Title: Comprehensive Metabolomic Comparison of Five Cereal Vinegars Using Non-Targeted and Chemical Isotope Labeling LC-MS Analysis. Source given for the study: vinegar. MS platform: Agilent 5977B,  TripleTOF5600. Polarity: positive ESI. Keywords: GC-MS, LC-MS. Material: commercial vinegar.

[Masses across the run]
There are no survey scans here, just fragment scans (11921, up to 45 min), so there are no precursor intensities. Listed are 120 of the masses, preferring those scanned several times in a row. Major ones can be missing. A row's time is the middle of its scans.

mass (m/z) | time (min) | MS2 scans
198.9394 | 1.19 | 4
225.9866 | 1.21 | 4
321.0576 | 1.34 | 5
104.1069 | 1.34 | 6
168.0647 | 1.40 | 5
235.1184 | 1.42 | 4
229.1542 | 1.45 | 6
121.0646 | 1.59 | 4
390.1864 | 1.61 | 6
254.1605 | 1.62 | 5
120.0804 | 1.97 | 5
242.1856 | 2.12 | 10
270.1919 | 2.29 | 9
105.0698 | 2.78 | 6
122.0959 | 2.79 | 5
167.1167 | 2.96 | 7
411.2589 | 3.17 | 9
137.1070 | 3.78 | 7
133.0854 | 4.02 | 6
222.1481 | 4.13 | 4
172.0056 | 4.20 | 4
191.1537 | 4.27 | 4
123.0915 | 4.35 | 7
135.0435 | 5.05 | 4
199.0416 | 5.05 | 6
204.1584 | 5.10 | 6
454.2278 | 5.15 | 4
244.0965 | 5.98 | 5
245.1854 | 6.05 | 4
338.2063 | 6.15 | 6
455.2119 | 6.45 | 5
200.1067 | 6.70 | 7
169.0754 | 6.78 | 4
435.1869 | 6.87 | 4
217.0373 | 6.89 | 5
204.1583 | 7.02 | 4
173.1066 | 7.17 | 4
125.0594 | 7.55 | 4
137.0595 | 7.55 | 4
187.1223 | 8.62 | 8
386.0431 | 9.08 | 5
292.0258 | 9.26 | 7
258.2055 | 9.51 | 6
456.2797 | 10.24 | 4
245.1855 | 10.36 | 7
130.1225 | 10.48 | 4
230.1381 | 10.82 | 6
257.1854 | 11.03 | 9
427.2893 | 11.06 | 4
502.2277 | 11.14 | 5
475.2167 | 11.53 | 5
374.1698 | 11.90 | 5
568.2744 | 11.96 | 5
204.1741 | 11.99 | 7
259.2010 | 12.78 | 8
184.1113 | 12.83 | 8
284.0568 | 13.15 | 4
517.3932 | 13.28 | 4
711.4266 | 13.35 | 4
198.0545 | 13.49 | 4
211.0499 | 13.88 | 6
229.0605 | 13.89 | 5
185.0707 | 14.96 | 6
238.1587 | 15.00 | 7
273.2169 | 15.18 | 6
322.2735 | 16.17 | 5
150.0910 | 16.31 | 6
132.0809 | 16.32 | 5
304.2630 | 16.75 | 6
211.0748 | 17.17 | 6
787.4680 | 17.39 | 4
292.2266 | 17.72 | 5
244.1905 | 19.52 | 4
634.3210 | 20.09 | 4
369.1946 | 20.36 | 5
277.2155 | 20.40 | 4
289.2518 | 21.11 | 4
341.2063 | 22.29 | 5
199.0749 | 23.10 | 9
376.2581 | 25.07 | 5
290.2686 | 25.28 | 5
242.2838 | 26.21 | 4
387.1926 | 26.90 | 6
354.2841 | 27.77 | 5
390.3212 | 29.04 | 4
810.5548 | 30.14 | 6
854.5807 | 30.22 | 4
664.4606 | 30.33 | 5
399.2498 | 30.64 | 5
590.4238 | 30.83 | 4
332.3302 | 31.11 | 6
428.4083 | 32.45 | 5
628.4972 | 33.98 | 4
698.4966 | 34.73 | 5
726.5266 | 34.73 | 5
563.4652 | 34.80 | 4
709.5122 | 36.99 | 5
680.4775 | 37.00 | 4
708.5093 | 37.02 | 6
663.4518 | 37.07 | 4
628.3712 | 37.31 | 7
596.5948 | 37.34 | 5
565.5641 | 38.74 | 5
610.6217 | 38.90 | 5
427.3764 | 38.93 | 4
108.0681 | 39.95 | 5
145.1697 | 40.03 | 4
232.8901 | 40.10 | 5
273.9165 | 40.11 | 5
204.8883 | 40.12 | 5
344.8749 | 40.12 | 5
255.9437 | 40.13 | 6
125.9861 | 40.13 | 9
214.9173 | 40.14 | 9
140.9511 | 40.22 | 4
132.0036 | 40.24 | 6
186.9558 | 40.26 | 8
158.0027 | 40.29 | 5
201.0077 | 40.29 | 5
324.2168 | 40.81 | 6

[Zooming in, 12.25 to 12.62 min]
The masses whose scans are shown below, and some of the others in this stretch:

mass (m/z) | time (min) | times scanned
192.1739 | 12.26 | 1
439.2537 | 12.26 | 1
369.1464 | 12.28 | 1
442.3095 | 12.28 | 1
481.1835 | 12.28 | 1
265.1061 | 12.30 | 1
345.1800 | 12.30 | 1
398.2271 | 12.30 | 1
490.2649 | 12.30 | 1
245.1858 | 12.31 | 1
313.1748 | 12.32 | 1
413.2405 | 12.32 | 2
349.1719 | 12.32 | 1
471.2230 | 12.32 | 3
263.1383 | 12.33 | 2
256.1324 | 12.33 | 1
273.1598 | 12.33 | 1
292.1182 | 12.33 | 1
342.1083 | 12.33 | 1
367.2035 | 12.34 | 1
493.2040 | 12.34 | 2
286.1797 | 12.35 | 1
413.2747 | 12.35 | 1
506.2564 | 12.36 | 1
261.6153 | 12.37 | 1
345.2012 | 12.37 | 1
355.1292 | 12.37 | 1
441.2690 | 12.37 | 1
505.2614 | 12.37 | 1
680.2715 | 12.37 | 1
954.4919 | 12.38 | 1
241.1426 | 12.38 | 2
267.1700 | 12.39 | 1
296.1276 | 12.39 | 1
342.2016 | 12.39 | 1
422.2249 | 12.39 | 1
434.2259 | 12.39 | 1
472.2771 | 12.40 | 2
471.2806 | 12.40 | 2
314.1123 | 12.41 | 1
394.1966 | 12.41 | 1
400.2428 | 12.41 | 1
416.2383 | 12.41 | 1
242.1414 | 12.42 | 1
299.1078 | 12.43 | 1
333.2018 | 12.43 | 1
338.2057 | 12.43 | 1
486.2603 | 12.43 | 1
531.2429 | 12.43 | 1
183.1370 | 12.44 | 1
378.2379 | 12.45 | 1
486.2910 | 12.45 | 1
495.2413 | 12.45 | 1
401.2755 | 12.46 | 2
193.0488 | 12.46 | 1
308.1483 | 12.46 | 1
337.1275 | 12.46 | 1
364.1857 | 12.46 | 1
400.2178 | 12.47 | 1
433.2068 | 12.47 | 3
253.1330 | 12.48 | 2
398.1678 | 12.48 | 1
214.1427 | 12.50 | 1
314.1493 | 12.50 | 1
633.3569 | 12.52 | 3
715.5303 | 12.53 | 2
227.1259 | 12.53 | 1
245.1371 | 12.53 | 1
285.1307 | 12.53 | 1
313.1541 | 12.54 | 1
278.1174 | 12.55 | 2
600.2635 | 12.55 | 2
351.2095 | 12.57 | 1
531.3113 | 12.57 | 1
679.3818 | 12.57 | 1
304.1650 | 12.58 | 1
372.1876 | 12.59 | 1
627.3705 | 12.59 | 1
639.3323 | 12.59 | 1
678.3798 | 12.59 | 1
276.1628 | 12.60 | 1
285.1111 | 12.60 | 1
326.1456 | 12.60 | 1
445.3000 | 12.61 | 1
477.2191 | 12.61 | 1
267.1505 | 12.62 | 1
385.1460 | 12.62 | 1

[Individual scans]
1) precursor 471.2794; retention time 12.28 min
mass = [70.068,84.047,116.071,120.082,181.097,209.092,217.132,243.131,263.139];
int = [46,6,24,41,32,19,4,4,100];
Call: Likely formula C22H38N4O7 ([M+H]+, ion C22H39N4O7+).
Annotated peaks: 263.139: C14H19N2O3+ | 243.131: C6H19N4O6+ | 217.132: C13H17N2O+ | 209.092: C10H13N2O3+ | 181.097: C9H13N2O2+ | 120.082: C8H10N+ | 116.071: C5H10NO2+

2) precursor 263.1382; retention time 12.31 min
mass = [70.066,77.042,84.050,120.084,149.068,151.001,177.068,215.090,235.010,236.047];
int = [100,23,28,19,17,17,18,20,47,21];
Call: Likely formula C14H18N2O3 ([M+H]+, ion C14H19N2O3+). Some main peaks are unassigned, so the spectrum may be mixed.

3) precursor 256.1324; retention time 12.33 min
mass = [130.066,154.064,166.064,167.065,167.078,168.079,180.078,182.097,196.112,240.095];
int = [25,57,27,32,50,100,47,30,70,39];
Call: Likely formula C16H17NO2 ([M+H]+, ion C16H18NO2+). Some main peaks are unassigned, so the spectrum may be mixed.

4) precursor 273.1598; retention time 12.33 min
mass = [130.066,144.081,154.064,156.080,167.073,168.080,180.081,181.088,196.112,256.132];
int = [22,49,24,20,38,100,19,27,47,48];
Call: Comes out with scan 3, and the two masses fit one molecule, C16H17NO2, as [M+H]+ there and [M+NH4]+ here. The ion is then C16H21N2O2+.
Annotated peaks: 256.132: C16H18NO2+ | 196.112: C14H14N+ | 181.088: C13H11N+• | 180.081: C13H10N+ | 168.080: C12H10N+ | 167.073: C12H9N+• | 144.081: C10H10N+ | 130.066: C9H8N+
Candidates for C16H20N2O2 [M+H]+, with the chance of each: CC(C)CC1NC(C(=O)O)Cc2c1[nH]c1ccccc21: 15% | CCCCC1NC(C(=O)O)Cc2c1[nH]c1ccccc21: 6% | CC(C)=CCc1[nH]c2ccccc2c1CC(N)C(=O)O: 4% | none of these: 75%

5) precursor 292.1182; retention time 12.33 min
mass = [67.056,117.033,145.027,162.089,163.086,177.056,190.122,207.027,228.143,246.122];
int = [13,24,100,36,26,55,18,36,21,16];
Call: Tentative composition C15H18NO5+.

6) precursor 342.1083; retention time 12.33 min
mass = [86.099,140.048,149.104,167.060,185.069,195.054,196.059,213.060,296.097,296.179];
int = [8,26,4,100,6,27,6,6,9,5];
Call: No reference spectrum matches. Ranked ion formulas (unconfirmed): C15H18F2N3O2S+ 0.55. If right, neutral C15H17F2N3O2S, [M+H]+.

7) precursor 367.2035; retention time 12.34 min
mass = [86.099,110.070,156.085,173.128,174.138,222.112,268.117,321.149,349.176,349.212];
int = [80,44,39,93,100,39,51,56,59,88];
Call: [M+H]+ of C18H27N3O5; a weak lead is Ser-Leu-Phe, CC(C)CC(NC(=O)C(N)CO)C(=O)NC(Cc1ccccc1)C(=O)O or something close to it. The selected precursor is its M+1 isotope peak.

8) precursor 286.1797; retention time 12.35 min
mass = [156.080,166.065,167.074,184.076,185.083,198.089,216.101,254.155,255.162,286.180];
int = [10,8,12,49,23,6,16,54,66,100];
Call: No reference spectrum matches. Ranked ion formulas (unconfirmed): C18H24NO2+ 0.85. If right, neutral C18H23NO2, [M+H]+. If C18H24NO2+: peaks explained: 254.155 C17H20NO+, 216.101 C13H14NO2+, 184.076 C12H10NO+, 156.080 C11H10N+. Mass differences fit CH4O to 254.155.

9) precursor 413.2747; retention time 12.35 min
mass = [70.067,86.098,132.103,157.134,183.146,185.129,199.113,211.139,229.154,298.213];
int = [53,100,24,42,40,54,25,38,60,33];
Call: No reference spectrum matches. No formula scored well. By mass alone: 157.134 C8H17N2O+.

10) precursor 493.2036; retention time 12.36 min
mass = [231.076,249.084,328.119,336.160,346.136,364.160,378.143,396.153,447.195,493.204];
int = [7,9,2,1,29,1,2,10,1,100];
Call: Likely formula C24H30N4O6 ([M+Na]+, ion C24H30N4NaO6+). Likely class: Polypeptides.
Annotated peaks: 493.204: C24H30N4NaO6+ precursor | 396.153: C19H23N3NaO5+ | 346.136: C15H21N3NaO5+ | 336.160: C21H22NO3+ | 328.119: C18H18NO5+
Candidates for C24H30N4O6 [M+Na]+, with the chance of each: O=C1CCC(C(=O)N2CCCC2C(=O)NC(Cc2ccccc2)C(=O)N2CCCC2C(=O)O)N1 (in silico): 7% | O=C1CCC(C(=O)N2CCCC2C(=O)N2CCCC2C(=O)NC(Cc2ccccc2)C(=O)O)N1 (in silico): 7% | none of these: 86%

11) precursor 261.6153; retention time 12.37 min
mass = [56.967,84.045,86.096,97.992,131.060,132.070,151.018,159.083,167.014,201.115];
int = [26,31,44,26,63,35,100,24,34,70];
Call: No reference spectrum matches. No formula scored well.

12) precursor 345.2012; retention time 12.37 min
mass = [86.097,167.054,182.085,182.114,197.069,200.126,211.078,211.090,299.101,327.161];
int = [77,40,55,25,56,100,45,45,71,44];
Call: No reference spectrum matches. No formula scored well. By mass alone: 86.097 C5H12N+.

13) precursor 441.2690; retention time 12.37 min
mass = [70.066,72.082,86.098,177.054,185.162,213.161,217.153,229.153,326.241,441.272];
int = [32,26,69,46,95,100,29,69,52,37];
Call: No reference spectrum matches. No formula scored well. By mass alone: 86.098 C5H12N+, 70.066 C4H8N+.

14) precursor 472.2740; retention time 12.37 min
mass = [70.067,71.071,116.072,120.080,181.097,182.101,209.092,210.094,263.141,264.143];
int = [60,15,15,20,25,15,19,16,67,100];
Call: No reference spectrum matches. No formula scored well. By mass alone: 120.080 C8H10N+, 116.072 C5H10NO2+.

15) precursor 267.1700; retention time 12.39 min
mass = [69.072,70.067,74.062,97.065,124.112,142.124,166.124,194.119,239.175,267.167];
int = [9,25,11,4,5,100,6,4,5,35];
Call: Likely formula C14H22N2O3 ([M+H]+, ion C14H23N2O3+). Likely class: Carboxylic acids and derivatives. A better scan would help confirm this.
Annotated peaks: 239.175: C13H23N2O2+ | 194.119: C11H16NO2+ | 166.124: C10H16NO+ | 142.124: C8H16NO+ | 124.112: C8H14N+ | 97.065: C6H9O+

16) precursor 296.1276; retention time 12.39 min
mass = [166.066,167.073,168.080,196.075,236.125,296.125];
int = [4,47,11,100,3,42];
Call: Tentative composition C18H18NO3+.
Annotated peaks: 296.125: C18H18NO3+ precursor | 196.075: C13H10NO+ | 168.080: C12H10N+ | 167.073: C12H9N+•

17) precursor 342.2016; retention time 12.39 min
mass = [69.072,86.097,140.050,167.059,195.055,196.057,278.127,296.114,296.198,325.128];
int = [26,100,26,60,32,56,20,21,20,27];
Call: Tentative composition C16H28N3O5+. This spectrum alone may not be enough to confirm it.

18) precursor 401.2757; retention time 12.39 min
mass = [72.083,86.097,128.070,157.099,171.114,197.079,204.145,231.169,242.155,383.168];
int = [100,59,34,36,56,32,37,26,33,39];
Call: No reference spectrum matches. No formula scored well. By mass alone: 86.097 C5H12N+.

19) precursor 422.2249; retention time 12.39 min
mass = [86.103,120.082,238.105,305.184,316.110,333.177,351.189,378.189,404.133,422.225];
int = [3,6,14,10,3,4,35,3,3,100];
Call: Tentative composition C19H33N3NaO6+.
Annotated peaks: 422.225: C19H33N3NaO6+ precursor | 378.189: C18H29NNaO6+ | 333.177: C16H26N2NaO4+ | 238.105: C10H17NNaO4+
Candidates for C19H33N3O6 [M+Na]+, with the chance of each: C=C1CCN(C(=O)CCCOC(COC(=O)NCC)COC(=O)NCC)CC1: 19% | none of these: 81%

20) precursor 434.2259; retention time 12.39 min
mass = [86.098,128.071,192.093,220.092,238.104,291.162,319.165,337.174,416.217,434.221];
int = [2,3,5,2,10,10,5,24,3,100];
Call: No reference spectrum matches. Ranked ion formulas (unconfirmed): C22H32N3O6+ 0.16. Mass differences fit H2O to 416.217.

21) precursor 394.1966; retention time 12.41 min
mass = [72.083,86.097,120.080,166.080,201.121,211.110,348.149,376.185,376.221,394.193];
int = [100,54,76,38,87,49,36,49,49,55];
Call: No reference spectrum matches. No formula scored well. By mass alone: 120.080 C8H10N+, 86.097 C5H12N+.

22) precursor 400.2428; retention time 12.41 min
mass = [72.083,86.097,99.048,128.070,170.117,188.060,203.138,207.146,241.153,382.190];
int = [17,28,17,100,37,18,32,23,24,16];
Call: Tentative composition C19H34N3O6+. This ion alone may not settle the call.
Annotated peaks: 203.138: C9H19N2O3+ | 170.117: C9H16NO2+ | 128.070: C6H10NO2+ | 86.097: C5H12N+

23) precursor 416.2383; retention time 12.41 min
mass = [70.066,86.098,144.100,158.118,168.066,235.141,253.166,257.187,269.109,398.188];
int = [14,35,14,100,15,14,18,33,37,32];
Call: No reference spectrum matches. No formula scored well. By mass alone: 70.066 C4H8N+.

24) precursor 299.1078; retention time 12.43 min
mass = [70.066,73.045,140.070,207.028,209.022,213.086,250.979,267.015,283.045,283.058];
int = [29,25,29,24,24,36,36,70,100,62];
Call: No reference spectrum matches. No formula scored well. By mass alone: 70.066 C4H8N+.

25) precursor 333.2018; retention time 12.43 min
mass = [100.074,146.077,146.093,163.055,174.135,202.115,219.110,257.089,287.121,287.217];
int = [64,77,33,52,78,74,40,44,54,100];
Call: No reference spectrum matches. No formula scored well.

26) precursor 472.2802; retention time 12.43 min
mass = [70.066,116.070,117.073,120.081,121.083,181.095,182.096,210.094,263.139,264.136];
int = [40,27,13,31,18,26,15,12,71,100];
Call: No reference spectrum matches. No formula scored well. By mass alone: 120.081 C8H10N+, 116.070 C5H10NO2+, 70.066 C4H8N+.

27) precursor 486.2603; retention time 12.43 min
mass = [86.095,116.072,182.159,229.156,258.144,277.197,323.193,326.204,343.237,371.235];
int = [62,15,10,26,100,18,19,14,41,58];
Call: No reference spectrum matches. No formula scored well. By mass alone: 86.095 C5H12N+.

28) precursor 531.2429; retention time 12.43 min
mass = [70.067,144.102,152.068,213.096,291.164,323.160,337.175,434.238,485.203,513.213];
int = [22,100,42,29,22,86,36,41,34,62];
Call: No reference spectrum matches. No formula scored well. Mass differences fit C2H6O to 485.203.

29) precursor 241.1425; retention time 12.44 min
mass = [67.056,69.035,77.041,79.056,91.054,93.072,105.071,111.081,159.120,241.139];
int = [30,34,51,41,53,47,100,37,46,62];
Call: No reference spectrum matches. No formula scored well. By mass alone: 111.081 C7H11O+, 105.071 C8H9+, 91.054 C7H7+.

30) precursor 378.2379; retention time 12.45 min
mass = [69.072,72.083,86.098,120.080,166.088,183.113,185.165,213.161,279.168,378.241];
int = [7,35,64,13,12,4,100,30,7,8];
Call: [M+H]+ of C20H31N3O4; a weak lead is Ile-Val-Phe, CCC(C)C(N)C(=O)NC(C(=O)NC(Cc1ccccc1)C(=O)O)C(C)C or something close to it. Likely class: Polypeptides.
Annotated peaks: 378.241: C20H32N3O4+ precursor | 213.161: C11H21N2O2+ | 185.165: C10H21N2O+ | 183.113: C9H15N2O2+ | 166.088: C9H12NO2+ | 120.080: C8H10N+
Candidates for C20H31N3O4 [M+H]+, with the chance of each: Ile-Val-Phe, CCC(C)C(N)C(=O)NC(C(=O)NC(Cc1ccccc1)C(=O)O)C(C)C: 33% | Leu-Val-Phe, CC(C)CC(N)C(=O)NC(C(=O)NC(Cc1ccccc1)C(=O)O)C(C)C: 4% | Val-Ile-Phe, CCC(C)C(NC(=O)C(N)C(C)C)C(=O)NC(Cc1ccccc1)C(=O)O: 3% | none of these: 60%

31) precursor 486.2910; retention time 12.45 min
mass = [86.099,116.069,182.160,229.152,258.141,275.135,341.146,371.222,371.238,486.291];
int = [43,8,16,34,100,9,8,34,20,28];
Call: Tentative composition C22H40N5O7+.
Annotated peaks: 486.291: C22H40N5O7+ precursor | 371.222: C21H29N3O3+• | 341.146: C14H21N4O6+ | 275.135: C10H19N4O5+ | 258.141: C6H20N5O6+

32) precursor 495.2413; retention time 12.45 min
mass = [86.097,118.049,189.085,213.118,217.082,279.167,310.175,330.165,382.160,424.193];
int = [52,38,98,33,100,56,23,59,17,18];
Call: Tentative composition C23H35N4O8+.
Annotated peaks: 424.193: C19H28N4O7+• | 382.160: C17H24N3O7+ | 330.165: C14H24N3O6+ | 310.175: C15H24N3O4+ | 279.167: C10H23N4O5+ | 217.082: C8H13N2O5+ | 118.049: C4H8NO3+ | 86.097: C5H12N+

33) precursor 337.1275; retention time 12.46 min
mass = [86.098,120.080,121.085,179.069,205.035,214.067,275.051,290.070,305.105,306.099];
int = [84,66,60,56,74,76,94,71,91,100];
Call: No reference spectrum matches. No formula scored well. By mass alone: 121.085 C5H13O3+.

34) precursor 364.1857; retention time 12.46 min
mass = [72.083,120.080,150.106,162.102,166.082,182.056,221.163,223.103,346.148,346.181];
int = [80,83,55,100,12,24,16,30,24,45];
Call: Tentative composition C18H26N3O5+.

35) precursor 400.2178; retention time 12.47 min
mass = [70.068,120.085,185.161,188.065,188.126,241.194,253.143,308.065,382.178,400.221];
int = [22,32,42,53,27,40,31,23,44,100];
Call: Elutes with scan 30, and the two masses fit one molecule, C20H31N3O4, as [M+H]+ there and [M+Na]+ here. So this ion is probably C20H31N3NaO4+.

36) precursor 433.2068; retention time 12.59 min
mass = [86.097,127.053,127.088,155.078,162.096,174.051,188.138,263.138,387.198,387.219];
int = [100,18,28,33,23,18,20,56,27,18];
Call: Tentative composition C21H29N4O6+. This spectrum alone may not be enough to confirm it.
Annotated peaks: 263.138: C14H19N2O3+ | 174.051: C5H8N3O4+ | 127.088: C6H11N2O+ | 86.097: C5H12N+

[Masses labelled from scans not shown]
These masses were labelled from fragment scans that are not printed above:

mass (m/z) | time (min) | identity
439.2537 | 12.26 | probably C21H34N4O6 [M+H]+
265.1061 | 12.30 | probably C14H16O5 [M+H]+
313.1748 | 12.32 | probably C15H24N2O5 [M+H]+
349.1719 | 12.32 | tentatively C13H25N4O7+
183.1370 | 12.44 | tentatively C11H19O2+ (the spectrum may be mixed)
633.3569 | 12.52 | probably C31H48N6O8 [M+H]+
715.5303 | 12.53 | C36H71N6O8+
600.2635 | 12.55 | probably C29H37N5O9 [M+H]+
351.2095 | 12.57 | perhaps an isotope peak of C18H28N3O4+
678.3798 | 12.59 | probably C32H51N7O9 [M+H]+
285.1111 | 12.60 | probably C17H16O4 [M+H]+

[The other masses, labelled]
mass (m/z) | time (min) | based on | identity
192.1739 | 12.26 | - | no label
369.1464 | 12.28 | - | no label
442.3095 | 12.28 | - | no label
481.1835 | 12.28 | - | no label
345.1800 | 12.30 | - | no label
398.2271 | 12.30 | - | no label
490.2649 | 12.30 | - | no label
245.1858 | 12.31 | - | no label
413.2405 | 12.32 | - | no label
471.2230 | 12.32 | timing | probably [M+H]+ of the molecule that gives 493.2040 (C24H30N4O6)
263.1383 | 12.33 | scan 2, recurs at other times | probably C14H18N2O3 [M+H]+ (the spectrum may be mixed) (perhaps background, or a peak's tail)
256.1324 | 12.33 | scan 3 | probably C16H17NO2 [M+H]+ (the spectrum may be mixed)
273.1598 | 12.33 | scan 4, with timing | probably [M+NH4]+ of the molecule that gives 256.1324 (C16H17NO2)
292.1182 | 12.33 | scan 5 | tentatively C15H18NO5+
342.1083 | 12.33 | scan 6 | no label
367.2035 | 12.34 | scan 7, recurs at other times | perhaps an isotope peak of C18H28N3O5+ (perhaps background, or a peak's tail)
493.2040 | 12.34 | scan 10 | probably C24H30N4O6 [M+Na]+
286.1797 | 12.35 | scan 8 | no label
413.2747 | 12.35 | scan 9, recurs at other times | no label (perhaps background, or a peak's tail)
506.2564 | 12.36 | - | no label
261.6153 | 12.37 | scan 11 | no label
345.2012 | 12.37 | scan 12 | no label
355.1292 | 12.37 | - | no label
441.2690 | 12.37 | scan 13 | no label
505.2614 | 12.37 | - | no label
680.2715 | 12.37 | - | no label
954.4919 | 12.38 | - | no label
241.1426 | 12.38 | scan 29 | no label
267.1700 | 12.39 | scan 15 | probably C14H22N2O3 [M+H]+
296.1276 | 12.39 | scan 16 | tentatively C18H18NO3+
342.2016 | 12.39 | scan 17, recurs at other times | tentatively C16H28N3O5+ (perhaps background, or a peak's tail)
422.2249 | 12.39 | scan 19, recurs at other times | tentatively C19H33N3NaO6+ (perhaps background, or a peak's tail)
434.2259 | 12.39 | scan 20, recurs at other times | no label (perhaps background, or a peak's tail)
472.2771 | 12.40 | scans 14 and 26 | no label
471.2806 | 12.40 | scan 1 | probably C22H38N4O7 [M+H]+
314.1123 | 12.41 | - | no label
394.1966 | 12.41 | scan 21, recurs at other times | no label (perhaps background, or a peak's tail)
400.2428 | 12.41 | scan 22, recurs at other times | tentatively C19H34N3O6+ (perhaps background, or a peak's tail)
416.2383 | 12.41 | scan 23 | no label
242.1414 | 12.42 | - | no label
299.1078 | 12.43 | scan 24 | no label
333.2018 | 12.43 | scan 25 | no label
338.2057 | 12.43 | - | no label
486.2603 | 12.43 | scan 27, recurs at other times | no label (perhaps background, or a peak's tail)
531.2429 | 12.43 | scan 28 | no label
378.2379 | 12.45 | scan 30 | tentatively Ile-Val-Phe or an isomer, C20H31N3O4 [M+H]+
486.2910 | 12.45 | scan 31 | tentatively C22H40N5O7+
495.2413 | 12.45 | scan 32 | tentatively C23H35N4O8+
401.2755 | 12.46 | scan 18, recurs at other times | no label (perhaps background, or a peak's tail)
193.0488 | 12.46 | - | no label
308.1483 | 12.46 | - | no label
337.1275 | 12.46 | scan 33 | no label
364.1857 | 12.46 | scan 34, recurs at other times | tentatively C18H26N3O5+ (perhaps background, or a peak's tail)
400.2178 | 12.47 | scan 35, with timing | probably [M+Na]+ of the molecule that gives 378.2379 (tentatively Ile-Val-Phe or an isomer)
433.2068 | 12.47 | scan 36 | tentatively C21H29N4O6+
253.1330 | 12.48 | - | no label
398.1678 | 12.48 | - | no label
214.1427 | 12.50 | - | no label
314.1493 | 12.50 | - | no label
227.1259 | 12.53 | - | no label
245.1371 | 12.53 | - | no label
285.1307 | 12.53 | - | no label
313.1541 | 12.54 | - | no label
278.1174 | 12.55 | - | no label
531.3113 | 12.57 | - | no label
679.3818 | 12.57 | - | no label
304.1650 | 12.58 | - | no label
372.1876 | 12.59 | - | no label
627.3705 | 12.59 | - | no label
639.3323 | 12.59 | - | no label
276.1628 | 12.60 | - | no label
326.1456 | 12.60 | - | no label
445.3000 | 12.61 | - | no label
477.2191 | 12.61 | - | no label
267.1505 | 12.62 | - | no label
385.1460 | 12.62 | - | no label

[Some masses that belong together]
- At 12.33 min, 2 masses probably come from one molecule, C16H17NO2: 256.1324 [M+H]+ and 273.1598 [M+NH4]+.
- At 12.34 min, 2 masses probably come from one molecule, C24H30N4O6: 493.2040 [M+Na]+ and 471.2230 [M+H]+.
- At 12.45 min, 2 masses probably come from one molecule, tentatively Ile-Val-Phe or an isomer (C20H31N3O4): 378.2379 [M+H]+ and 400.2178 [M+Na]+.